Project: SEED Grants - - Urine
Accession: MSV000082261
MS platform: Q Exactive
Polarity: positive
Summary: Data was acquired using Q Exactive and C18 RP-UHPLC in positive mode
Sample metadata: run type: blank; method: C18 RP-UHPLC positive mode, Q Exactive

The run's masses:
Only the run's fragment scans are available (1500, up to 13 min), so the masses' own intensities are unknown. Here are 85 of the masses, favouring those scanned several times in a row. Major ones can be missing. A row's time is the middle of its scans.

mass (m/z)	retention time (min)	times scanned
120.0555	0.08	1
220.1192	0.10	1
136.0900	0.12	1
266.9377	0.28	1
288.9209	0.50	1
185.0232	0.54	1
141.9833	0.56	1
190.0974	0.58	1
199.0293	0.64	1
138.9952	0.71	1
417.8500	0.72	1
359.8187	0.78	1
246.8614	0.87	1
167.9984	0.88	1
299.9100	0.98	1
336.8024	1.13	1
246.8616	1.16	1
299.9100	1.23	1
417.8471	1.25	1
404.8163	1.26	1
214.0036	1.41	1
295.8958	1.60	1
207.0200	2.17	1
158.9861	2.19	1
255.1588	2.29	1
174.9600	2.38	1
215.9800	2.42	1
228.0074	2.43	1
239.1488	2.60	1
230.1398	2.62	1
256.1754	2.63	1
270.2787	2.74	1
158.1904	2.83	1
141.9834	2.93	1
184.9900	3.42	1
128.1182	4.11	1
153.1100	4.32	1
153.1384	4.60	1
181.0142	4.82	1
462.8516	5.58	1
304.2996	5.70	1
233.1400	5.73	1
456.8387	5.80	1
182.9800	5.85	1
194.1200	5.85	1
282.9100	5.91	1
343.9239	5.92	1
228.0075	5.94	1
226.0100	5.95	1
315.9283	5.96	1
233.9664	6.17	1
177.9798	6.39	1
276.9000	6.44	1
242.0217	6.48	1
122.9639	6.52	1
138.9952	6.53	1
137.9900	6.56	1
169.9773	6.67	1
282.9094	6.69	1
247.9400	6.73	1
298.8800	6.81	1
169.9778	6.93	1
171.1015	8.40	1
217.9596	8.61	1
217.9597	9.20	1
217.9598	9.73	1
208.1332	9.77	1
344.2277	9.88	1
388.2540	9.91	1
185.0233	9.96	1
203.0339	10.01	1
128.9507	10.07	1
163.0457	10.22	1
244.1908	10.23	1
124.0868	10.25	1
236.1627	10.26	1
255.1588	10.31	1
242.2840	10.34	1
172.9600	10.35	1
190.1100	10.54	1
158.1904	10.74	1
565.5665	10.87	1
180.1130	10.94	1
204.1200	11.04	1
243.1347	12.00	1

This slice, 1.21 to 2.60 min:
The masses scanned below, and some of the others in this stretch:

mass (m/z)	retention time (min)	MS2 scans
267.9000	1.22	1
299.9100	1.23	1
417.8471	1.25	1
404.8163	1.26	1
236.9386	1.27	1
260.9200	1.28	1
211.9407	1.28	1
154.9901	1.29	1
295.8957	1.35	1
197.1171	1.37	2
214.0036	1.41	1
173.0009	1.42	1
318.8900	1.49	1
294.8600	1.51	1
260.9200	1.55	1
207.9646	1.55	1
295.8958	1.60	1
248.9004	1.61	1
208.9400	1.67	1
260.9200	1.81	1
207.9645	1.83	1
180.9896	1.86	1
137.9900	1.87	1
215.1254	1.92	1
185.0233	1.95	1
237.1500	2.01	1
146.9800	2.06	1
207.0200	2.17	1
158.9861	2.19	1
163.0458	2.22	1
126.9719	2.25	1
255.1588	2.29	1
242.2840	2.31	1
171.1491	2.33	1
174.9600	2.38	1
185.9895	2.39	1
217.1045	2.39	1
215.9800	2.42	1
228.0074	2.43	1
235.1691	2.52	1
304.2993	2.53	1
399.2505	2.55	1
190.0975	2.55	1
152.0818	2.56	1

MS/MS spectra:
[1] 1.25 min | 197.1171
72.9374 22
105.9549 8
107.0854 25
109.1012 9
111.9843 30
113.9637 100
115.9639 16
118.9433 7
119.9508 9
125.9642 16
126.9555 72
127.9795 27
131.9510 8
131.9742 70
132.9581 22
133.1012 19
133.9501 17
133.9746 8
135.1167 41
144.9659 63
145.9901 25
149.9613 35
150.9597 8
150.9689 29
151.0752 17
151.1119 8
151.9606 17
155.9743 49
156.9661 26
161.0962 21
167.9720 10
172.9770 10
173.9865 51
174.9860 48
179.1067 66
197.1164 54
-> Composition C11H17O3+; not identified further. Much of the strong signal is not assigned to this ion.

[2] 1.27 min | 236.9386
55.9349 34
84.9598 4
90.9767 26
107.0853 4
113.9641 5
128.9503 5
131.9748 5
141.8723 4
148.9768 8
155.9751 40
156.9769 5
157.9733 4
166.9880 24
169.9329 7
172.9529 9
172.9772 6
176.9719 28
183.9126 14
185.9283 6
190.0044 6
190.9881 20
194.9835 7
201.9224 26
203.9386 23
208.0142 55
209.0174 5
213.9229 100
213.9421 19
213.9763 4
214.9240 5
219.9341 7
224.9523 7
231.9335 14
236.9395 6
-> Likely inorganic or metal-containing ion. Estimated probability 0.80.

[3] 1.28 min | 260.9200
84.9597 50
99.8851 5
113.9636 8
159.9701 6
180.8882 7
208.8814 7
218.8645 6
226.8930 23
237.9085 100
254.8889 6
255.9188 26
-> Likely inorganic or metal-containing ion. Estimated probability 0.80.

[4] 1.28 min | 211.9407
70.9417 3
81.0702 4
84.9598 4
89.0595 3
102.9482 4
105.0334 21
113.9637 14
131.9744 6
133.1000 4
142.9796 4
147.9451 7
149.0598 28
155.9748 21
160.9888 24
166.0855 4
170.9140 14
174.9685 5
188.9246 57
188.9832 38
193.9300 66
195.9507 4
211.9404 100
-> Likely inorganic or metal-containing ion. Estimated probability 0.65.

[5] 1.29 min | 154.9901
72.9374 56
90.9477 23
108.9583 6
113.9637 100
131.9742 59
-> Likely inorganic or metal-containing ion. Estimated probability 0.80.

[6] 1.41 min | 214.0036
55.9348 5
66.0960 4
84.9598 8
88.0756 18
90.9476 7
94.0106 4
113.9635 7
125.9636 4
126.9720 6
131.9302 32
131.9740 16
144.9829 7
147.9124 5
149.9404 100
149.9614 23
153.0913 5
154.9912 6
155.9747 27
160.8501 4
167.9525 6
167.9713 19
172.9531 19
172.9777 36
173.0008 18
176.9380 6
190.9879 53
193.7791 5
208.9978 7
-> Likely inorganic or metal-containing ion. Estimated probability 0.80.

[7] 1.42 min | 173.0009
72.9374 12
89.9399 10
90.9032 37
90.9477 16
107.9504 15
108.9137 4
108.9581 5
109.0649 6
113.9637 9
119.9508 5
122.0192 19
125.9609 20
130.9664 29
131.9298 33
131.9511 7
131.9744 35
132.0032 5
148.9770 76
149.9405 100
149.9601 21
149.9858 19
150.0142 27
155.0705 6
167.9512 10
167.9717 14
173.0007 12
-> Likely inorganic or metal-containing ion. Estimated probability 0.80.

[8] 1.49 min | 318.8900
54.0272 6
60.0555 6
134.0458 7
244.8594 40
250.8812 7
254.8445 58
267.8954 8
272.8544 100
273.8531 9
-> Likely inorganic or metal-containing ion. Estimated probability 0.80.

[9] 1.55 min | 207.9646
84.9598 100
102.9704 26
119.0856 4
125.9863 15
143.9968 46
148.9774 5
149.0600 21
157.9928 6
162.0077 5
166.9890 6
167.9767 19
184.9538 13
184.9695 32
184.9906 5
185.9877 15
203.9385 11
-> Likely inorganic or metal-containing ion. Estimated probability 0.80.

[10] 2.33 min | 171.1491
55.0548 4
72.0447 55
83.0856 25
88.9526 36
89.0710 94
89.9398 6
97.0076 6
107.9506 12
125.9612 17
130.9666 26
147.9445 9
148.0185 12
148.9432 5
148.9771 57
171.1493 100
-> Composition C9H19N2O+; not identified further. Estimated probability 0.96.
Possible structures for C9H18N2O [M+H]+ (probability): 3-Cyclohexyl-1,1-dimethylurea, CN(C)C(=O)NC1CCCCC1 (37%) | something else (63%)
Assigned peaks: 55.0548 C4H7+ | 72.0447 C3H6NO+ (C6H13N lost) | 83.0856 C6H11+ (C3H8N2O lost) | 89.0710 C3H9N2O+ (C6H10 lost) | 171.1493 precursor

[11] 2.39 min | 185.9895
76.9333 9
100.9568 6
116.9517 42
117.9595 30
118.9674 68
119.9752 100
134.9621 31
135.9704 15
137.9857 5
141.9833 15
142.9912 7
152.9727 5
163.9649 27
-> Likely inorganic or metal-containing ion. Estimated probability 0.80.

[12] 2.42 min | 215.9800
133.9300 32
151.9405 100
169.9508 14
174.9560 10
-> Likely inorganic or metal-containing ion. Estimated probability 0.80.

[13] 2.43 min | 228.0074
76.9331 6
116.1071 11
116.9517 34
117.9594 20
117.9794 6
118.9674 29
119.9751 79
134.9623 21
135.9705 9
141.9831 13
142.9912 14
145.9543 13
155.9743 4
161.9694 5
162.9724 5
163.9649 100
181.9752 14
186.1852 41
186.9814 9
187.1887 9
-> Likely inorganic or metal-containing ion. Estimated probability 0.80.

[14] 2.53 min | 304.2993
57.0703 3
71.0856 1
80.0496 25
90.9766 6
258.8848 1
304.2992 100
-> [M]+ of C21H38N; probably Cetylpyridinium, CCCCCCCCCCCCCCCC[n+]1ccccc1 or a near isomer. Estimated probability 0.85. Class: Pyridines and derivatives.
Possible structures for C21H38N [M]+ (probability): Cetylpyridinium, CCCCCCCCCCCCCCCC[n+]1ccccc1 (47%) | something else (53%)
Assigned peaks: 57.0703 C4H9+ | 71.0856 C5H11+ | 80.0496 C5H6N+ | 304.2992 precursor

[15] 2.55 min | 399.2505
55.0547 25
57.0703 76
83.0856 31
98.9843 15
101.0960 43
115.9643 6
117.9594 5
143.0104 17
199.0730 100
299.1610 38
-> [M+H]+ of C18H39O7P: Tri(butoxyethyl)phosphate, CCCCOCCOP(=O)(OCCOCCCC)OCCOCCCC, or an isomer much like it. Estimated probability 0.96.
Possible structures for C18H39O7P [M+H]+ (probability): Tri(butoxyethyl)phosphate, CCCCOCCOP(=O)(OCCOCCCC)OCCOCCCC (48%) | something else (52%)
Assigned peaks: 55.0547 C4H7+ | 57.0703 C4H9+ | 83.0856 C6H11+ | 98.9843 H4O4P+ | 101.0960 C6H13O+ | 143.0104 C2H8O5P+ | 199.0730 C6H16O5P+ | 299.1610 C12H28O6P+

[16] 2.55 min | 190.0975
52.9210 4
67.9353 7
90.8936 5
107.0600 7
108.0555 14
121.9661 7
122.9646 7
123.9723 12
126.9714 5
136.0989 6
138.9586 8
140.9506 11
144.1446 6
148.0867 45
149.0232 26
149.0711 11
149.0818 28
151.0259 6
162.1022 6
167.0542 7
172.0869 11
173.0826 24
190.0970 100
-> Likely formula C10H11N3O ([M+H]+, ion C10H12N3O+).

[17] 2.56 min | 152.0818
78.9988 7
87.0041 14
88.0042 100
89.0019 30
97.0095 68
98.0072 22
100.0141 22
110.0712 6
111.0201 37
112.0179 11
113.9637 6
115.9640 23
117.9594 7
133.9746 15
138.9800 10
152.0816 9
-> Tentative composition C7H10N3O+. This ion alone may not settle the call. Much of the strong signal is not assigned to this ion.

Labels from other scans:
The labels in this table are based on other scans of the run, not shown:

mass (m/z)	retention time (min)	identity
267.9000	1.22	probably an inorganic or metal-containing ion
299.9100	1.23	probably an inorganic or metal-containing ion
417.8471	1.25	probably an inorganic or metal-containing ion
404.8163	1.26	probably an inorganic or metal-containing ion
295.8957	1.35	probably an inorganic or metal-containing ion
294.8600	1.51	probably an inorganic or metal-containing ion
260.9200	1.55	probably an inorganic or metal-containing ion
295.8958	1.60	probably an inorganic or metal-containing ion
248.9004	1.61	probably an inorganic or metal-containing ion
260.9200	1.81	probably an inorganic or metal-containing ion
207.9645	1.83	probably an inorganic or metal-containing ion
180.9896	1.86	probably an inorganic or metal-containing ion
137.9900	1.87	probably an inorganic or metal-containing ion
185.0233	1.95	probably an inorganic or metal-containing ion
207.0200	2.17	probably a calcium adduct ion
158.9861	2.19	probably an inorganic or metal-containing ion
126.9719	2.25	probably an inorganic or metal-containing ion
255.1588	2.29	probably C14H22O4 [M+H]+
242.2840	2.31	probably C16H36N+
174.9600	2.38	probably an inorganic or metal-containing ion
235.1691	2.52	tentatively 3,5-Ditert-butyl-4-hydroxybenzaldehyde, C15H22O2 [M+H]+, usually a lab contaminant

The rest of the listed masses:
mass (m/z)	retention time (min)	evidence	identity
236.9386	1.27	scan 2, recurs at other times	probably an inorganic or metal-containing ion (perhaps background, or a peak's tail)
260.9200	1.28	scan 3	probably an inorganic or metal-containing ion
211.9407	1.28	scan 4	probably an inorganic or metal-containing ion
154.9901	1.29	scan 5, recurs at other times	probably an inorganic or metal-containing ion (perhaps background, or a peak's tail)
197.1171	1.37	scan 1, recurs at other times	probably C11H17O3+ (the spectrum may be mixed) (perhaps background, or a peak's tail)
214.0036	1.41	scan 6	probably an inorganic or metal-containing ion
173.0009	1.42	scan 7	probably an inorganic or metal-containing ion
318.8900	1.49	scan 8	probably an inorganic or metal-containing ion
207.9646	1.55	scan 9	probably an inorganic or metal-containing ion
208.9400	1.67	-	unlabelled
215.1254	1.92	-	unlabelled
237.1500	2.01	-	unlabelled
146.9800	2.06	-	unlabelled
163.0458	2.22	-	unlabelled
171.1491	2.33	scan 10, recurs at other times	C9H19N2O+ (perhaps background, or a peak's tail)
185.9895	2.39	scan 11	probably an inorganic or metal-containing ion
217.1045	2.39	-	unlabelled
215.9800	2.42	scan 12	probably an inorganic or metal-containing ion
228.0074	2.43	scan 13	probably an inorganic or metal-containing ion
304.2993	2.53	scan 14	likely Cetylpyridinium or an isomer, C21H38N [M]+, usually a lab contaminant
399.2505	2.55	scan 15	Tri(butoxyethyl)phosphate or an isomer, C18H39O7P [M+H]+, usually a lab contaminant
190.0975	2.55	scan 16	probably C10H11N3O [M+H]+
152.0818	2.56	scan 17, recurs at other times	tentatively C7H10N3O+ (the spectrum may be mixed) (perhaps background, or a peak's tail)